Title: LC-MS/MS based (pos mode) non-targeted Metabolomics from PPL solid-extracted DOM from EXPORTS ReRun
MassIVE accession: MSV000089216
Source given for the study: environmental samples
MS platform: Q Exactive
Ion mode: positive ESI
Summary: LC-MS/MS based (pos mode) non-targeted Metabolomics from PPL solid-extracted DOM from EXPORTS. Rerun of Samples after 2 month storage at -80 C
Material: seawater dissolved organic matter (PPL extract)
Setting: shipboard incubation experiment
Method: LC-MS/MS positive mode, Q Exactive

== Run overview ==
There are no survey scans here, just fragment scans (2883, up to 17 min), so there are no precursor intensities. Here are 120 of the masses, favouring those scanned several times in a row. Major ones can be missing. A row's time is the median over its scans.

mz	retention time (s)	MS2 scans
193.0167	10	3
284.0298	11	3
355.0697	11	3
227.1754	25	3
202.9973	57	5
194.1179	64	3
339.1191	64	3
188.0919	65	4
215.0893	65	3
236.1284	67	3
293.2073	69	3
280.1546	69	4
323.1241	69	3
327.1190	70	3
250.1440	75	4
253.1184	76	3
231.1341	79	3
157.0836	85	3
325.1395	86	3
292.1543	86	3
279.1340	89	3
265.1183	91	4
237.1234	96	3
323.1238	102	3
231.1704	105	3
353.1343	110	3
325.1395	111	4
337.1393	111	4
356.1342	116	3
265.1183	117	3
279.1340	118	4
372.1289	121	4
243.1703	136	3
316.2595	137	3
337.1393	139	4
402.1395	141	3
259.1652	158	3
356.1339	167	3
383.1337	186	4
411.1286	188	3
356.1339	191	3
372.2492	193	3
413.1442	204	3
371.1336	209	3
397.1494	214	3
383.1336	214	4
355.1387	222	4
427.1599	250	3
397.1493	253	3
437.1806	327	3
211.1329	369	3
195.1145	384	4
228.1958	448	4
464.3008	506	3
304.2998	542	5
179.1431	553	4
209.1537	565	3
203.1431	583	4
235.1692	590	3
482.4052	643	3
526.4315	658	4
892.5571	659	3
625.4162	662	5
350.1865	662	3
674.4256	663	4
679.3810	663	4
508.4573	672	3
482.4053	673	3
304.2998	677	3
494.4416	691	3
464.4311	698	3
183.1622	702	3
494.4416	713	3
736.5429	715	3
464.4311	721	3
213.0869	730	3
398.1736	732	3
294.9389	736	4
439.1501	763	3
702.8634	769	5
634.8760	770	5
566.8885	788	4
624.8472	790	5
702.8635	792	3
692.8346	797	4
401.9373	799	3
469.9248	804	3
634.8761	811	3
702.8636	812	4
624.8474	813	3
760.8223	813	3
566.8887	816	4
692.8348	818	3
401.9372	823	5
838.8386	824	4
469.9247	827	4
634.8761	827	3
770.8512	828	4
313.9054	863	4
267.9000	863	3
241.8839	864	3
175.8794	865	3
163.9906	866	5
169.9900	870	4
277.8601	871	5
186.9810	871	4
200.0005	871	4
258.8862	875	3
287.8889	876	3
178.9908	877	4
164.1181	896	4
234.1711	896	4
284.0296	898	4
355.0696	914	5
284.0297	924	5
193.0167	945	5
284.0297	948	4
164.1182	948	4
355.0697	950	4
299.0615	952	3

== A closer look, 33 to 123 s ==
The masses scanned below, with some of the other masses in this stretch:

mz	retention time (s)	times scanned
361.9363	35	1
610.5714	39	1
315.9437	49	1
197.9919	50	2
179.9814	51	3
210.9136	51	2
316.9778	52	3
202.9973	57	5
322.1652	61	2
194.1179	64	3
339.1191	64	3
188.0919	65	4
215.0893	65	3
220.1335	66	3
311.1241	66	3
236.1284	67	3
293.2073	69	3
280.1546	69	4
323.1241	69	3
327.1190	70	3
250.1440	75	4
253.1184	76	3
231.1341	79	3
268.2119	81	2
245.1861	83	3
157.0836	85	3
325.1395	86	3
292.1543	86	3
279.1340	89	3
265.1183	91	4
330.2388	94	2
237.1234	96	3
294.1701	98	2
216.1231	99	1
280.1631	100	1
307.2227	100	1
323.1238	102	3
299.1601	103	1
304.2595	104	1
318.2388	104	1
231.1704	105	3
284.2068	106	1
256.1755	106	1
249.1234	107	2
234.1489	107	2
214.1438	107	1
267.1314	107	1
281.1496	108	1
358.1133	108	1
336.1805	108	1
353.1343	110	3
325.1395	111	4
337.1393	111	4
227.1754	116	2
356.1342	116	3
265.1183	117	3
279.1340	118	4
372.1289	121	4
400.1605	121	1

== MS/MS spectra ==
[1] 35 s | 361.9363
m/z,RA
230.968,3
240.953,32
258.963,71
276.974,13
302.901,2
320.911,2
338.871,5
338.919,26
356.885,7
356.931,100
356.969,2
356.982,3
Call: Reads as inorganic or metal-containing ion.

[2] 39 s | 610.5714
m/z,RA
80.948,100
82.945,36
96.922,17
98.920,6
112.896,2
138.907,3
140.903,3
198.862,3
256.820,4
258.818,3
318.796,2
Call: Reads as inorganic or metal-containing ion.

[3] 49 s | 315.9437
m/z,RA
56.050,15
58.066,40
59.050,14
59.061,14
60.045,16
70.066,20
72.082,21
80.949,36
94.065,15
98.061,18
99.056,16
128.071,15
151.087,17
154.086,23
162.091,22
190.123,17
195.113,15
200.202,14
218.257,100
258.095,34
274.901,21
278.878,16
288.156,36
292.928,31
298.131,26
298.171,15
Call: By mass alone: 99.056 C4H7N2O+, 94.065 C6H8N+, 70.066 C4H8N+, 59.061 C2H7N2+, 59.050 C3H7O+, 56.050 C3H6N+. No formula scored well. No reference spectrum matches.

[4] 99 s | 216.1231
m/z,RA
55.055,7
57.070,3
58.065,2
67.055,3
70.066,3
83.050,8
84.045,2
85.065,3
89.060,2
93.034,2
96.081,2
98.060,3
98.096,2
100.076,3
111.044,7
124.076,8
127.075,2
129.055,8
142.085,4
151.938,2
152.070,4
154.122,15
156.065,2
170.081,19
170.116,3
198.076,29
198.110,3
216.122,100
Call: Mass differences fit C2H6O to 170.081. By mass alone: 170.081 C8H12NO3+, 129.055 C6H9O3+, 124.076 C7H10NO+, 111.044 C6H7O2+, 100.076 C5H10NO+, 98.096 C6H12N+, 98.060 C5H8NO+, 96.081 C6H10N+, 89.060 C4H9O2+, 85.065 C5H9O+, 84.045 C4H6NO+, 83.050 C5H7O+, 70.066 C4H8N+, 67.055 C5H7+, 58.065 C3H8N+, 57.070 C4H9+. No formula scored well. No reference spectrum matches.

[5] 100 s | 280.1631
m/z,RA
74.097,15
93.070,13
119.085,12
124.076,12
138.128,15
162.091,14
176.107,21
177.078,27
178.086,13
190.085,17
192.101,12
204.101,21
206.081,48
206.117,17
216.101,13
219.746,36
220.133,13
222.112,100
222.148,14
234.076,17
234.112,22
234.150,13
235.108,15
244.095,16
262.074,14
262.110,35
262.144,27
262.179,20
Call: By mass alone: 138.128 C9H16N+, 124.076 C7H10NO+, 93.070 C7H9+, 74.097 C4H12N+. No formula scored well. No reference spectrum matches.

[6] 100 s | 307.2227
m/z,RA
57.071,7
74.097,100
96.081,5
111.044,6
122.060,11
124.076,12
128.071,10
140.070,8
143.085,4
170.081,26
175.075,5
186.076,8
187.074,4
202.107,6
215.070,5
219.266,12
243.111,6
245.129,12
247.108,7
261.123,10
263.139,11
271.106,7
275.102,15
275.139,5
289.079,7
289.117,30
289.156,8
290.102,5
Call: By mass alone: 74.097 C4H12N+. No formula scored well. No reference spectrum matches.

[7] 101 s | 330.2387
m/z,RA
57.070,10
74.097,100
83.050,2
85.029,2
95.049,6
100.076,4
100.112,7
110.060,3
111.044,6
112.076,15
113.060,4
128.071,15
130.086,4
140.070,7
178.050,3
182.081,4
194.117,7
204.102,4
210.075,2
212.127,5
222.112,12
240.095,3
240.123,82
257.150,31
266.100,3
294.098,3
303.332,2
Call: The ion is C16H32N3O4+. This scan alone may not settle the call.
Peaks:
- m/z 57.070 C4H9+
- m/z 74.097 C4H12N+
- m/z 95.049 C6H7O+
- m/z 100.076 C5H10NO+
- m/z 100.112 C6H14N+
- m/z 111.044 C6H7O2+
- m/z 112.076 C6H10NO+
- m/z 128.071 C6H10NO2+
- m/z 140.070 C7H10NO2+
- m/z 257.150 C12H21N2O4+ (C4H11N lost)

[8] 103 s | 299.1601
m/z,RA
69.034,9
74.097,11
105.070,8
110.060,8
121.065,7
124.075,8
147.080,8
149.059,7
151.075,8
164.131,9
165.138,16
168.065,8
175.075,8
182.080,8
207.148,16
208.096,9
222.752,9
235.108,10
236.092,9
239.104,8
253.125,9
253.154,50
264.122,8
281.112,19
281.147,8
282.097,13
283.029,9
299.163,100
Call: Mass differences fit CH2O2 to 253.154, C3H9NO2 to 208.096. By mass alone: 121.065 C8H9O+, 110.060 C6H8NO+, 105.070 C8H9+, 74.097 C4H12N+, 69.034 C4H5O+. No formula scored well. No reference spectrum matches.

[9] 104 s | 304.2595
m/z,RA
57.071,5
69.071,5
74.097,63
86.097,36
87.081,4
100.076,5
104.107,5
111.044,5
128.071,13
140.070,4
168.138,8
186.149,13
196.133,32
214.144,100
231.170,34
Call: Ion formula probably C15H34N3O3+. This scan alone may not settle the call.
Peaks:
- m/z 57.071 C4H9+
- m/z 69.071 C5H9+
- m/z 74.097 C4H12N+
- m/z 86.097 C5H12N+
- m/z 87.081 C5H11O+
- m/z 100.076 C5H10NO+
- m/z 104.107 C5H14NO+
- m/z 111.044 C6H7O2+
- m/z 128.071 C6H10NO2+
- m/z 186.149 C10H20NO2+
- m/z 231.170 C11H23N2O3+ (C4H11N lost)

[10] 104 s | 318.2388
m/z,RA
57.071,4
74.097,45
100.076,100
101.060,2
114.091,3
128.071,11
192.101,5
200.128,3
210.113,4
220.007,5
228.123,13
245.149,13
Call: C15H32N3O4+; most likely C15H28N2O4 as [M+NH4]+. No structure assigned. This scan alone may not settle the call.
Peaks:
- m/z 74.097 C4H12N+
- m/z 100.076 C5H10NO+
- m/z 128.071 C6H10NO2+
- m/z 245.149 C11H21N2O4+ (C4H11N lost)

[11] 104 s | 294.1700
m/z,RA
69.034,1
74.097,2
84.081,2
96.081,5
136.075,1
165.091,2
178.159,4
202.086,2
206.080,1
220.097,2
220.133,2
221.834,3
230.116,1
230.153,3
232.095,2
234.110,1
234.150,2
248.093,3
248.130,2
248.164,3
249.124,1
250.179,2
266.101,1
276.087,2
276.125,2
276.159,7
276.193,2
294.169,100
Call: Mass differences fit H2O to 276.159, C2H6O to 248.130, C2H4O2 to 234.150. By mass alone: 96.081 C6H10N+, 84.081 C5H10N+, 74.097 C4H12N+, 69.034 C4H5O+. No formula scored well. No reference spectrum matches.

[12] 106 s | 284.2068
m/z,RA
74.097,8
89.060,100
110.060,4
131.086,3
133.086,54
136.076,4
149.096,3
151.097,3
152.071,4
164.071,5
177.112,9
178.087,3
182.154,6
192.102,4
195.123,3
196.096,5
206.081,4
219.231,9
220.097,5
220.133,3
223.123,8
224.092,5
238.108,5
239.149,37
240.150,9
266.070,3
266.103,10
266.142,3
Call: C12H30NO6+; most likely C12H26O6 as [M+NH4]+. No structure assigned.
Peaks:
- m/z 89.060 C4H9O2+
- m/z 133.086 C6H13O3+
- m/z 182.154 C11H20NO+
- m/z 239.149 C10H23O6+ (C2H7N lost)

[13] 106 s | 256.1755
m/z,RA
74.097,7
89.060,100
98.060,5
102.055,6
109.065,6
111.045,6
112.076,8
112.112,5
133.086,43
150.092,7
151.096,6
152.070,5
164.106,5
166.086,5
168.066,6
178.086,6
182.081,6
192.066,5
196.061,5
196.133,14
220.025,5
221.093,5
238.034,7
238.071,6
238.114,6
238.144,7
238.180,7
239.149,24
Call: Tentatively pentaethylene glycol, OCCOCCOCCOCCOCCO (C10H22O6, [M+NH4]+).
Structure candidates for C10H22O6 [M+NH4]+, most likely first:
- pentaethylene glycol, OCCOCCOCCOCCOCCO 0.56
- something else 0.44
Peaks:
- m/z 89.060 C4H9O2+
- m/z 109.065 C7H9O+
- m/z 111.045 C6H7O2+
- m/z 133.086 C6H13O3+
- m/z 151.096 C6H15O4+
- m/z 239.149 C10H23O6+ (NH3 lost)

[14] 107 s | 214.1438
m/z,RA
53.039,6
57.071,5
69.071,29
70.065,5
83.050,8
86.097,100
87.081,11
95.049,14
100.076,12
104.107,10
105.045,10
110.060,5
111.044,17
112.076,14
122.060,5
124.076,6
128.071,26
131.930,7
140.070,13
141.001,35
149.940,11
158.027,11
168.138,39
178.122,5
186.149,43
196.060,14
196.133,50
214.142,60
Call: Mass differences fit H2O to 196.133, CO to 186.149, CH2O2 to 168.138. By mass alone: 128.071 C6H10NO2+, 124.076 C7H10NO+, 112.076 C6H10NO+, 111.044 C6H7O2+, 110.060 C6H8NO+, 104.107 C5H14NO+, 100.076 C5H10NO+, 95.049 C6H7O+, 87.081 C5H11O+, 86.097 C5H12N+, 83.050 C5H7O+, 70.065 C4H8N+, 53.039 C4H5+. No formula scored well. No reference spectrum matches.

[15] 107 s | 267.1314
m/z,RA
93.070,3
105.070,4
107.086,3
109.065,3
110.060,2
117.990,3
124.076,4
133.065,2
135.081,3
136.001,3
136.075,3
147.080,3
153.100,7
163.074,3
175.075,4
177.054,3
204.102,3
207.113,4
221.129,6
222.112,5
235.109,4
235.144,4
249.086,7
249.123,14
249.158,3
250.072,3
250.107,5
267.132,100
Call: Ion formula probably C11H20N2NaO4+. This scan alone may not settle the call.
Peaks:
- m/z 93.070 C7H9+
- m/z 105.070 C8H9+
- m/z 107.086 C8H11+
- m/z 109.065 C7H9O+
- m/z 110.060 C6H8NO+
- m/z 124.076 C7H10NO+
- m/z 133.065 C9H9O+
- m/z 135.081 C9H11O+
- m/z 136.001 C4H3NNaO3+
- m/z 136.075 C8H10NO+
- m/z 147.080 C10H11O+
- m/z 153.100 C6H14N2NaO+
- m/z 175.075 C11H11O2+
- m/z 207.113 C11H15N2O2+
- m/z 267.132 C11H20N2NaO4+ (precursor)

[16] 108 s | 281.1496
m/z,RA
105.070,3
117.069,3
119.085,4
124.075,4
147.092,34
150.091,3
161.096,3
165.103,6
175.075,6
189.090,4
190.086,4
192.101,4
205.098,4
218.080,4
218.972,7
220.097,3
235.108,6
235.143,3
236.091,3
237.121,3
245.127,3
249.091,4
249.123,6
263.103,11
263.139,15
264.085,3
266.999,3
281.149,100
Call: Ion formula probably C14H21N2O4+.
Peaks:
- m/z 105.070 C8H9+
- m/z 119.085 C9H11+
- m/z 124.075 C7H10NO+
- m/z 147.092 C9H11N2+
- m/z 150.091 C9H12NO+
- m/z 161.096 C11H13O+
- m/z 165.103 C9H13N2O+
- m/z 175.075 C11H11O2+
- m/z 192.101 C11H14NO2+ (C3H7NO2 lost)
- m/z 205.098 C11H13N2O2+ (C3H8O2 lost)
- m/z 220.097 C12H14NO3+ (C2H7NO lost)
- m/z 235.108 C12H15N2O3+ (C2H6O lost)
- m/z 249.123 C13H17N2O3+ (CH4O lost)
- m/z 263.139 C14H19N2O3+ (H2O lost)
- m/z 281.149 C14H21N2O4+ (precursor)

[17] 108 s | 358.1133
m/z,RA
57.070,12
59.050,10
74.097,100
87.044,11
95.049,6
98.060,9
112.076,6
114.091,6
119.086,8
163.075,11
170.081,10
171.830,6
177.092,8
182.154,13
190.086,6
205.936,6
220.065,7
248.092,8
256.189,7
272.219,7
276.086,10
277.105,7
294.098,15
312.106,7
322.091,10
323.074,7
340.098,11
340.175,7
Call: Ion formula probably C15H20NO9+. This scan alone may not settle the call.
Peaks:
- m/z 57.070 C4H9+
- m/z 59.050 C3H7O+
- m/z 74.097 C4H12N+
- m/z 87.044 C4H7O2+
- m/z 95.049 C6H7O+
- m/z 98.060 C5H8NO+
- m/z 112.076 C6H10NO+
- m/z 114.091 C6H12NO+
- m/z 119.086 C9H11+
- m/z 163.075 C10H11O2+
- m/z 170.081 C8H12NO3+
- m/z 177.092 C11H13O2+
- m/z 190.086 C11H12NO2+
- m/z 248.092 C13H14NO4+
- m/z 294.098 C14H16NO6+ (CH2O2 + H2O lost)

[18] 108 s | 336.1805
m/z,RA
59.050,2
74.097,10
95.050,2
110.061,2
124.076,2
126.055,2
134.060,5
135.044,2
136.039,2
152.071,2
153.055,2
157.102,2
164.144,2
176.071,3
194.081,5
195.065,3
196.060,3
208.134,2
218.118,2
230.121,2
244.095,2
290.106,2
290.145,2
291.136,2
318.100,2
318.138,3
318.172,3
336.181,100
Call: C18H26NO5+; most likely C18H25NO5 as [M+H]+. No structure assigned. This scan alone may not settle the call.
Peaks:
- m/z 59.050 C3H7O+
- m/z 74.097 C4H12N+
- m/z 95.050 C6H7O+
- m/z 110.061 C6H8NO+
- m/z 124.076 C7H10NO+
- m/z 126.055 C6H8NO2+
- m/z 134.060 C8H8NO+
- m/z 135.044 C8H7O2+
- m/z 136.039 C7H6NO2+
- m/z 152.071 C8H10NO2+
- m/z 153.055 C8H9O3+
- m/z 157.102 C12H13+
- m/z 164.144 C11H18N+
- m/z 176.071 C10H10NO2+
- m/z 194.081 C10H12NO3+
- m/z 195.065 C10H11O4+
- m/z 196.060 C9H10NO4+
- m/z 208.134 C12H18NO2+
- m/z 218.118 C13H16NO2+
- m/z 336.181 C18H26NO5+ (precursor)

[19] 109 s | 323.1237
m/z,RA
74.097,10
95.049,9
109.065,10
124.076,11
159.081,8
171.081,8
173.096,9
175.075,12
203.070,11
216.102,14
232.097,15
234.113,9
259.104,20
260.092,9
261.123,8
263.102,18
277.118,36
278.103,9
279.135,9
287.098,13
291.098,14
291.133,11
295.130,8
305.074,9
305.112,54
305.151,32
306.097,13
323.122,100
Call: Mass differences fit NH3 to 306.097, CH4O to 291.098, CO2 to 279.135, CH3NO to 278.103. By mass alone: 124.076 C7H10NO+, 109.065 C7H9O+, 95.049 C6H7O+. No formula scored well. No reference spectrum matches.

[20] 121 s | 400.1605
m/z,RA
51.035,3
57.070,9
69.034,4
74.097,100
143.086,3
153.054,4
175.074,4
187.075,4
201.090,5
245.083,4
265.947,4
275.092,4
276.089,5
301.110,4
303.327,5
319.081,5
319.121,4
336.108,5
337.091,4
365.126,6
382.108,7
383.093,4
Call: Ion formula probably C18H26NO9+.
Peaks:
- m/z 57.070 C4H9+
- m/z 74.097 C4H12N+
- m/z 187.075 C12H11O2+
- m/z 336.108 C16H18NO7+

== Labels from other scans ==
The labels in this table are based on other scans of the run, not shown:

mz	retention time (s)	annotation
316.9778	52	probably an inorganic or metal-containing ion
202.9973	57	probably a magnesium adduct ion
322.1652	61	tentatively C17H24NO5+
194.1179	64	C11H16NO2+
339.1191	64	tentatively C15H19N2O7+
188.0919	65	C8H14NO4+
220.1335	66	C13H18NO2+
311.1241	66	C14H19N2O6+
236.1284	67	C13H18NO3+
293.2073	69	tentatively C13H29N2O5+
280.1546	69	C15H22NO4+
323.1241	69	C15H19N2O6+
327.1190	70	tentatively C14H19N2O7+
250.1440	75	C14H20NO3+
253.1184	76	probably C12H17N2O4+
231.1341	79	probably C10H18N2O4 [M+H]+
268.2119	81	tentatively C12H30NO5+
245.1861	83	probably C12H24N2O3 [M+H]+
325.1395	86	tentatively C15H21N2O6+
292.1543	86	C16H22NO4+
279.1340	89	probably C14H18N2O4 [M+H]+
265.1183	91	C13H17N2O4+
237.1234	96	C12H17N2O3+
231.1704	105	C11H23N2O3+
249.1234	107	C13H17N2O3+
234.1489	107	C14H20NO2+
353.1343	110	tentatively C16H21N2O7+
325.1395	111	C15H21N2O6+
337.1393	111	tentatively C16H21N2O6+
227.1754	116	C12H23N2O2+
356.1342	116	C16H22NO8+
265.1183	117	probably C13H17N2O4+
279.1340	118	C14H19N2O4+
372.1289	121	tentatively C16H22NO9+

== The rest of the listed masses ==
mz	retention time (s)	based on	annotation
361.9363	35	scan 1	probably an inorganic or metal-containing ion
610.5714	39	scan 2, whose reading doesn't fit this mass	unassigned
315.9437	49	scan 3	unassigned
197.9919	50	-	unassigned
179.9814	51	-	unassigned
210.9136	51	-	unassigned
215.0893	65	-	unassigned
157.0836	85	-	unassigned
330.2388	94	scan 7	probably C16H32N3O4+
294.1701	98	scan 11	unassigned
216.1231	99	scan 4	unassigned
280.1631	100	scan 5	unassigned
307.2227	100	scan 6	unassigned
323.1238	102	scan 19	unassigned
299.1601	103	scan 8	unassigned
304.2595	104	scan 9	tentatively C15H34N3O3+
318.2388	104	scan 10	probably C15H28N2O4 [M+NH4]+
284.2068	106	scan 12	probably C12H26O6 [M+NH4]+, in a PEG-type series, so probably a contaminant
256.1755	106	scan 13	tentatively pentaethylene glycol, C10H22O6 [M+NH4]+, usually a lab contaminant
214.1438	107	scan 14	unassigned
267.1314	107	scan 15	tentatively C11H20N2NaO4+
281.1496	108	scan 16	tentatively C14H21N2O4+
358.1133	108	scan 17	tentatively C15H20NO9+
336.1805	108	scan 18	probably C18H25NO5 [M+H]+
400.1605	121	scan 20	tentatively C18H26NO9+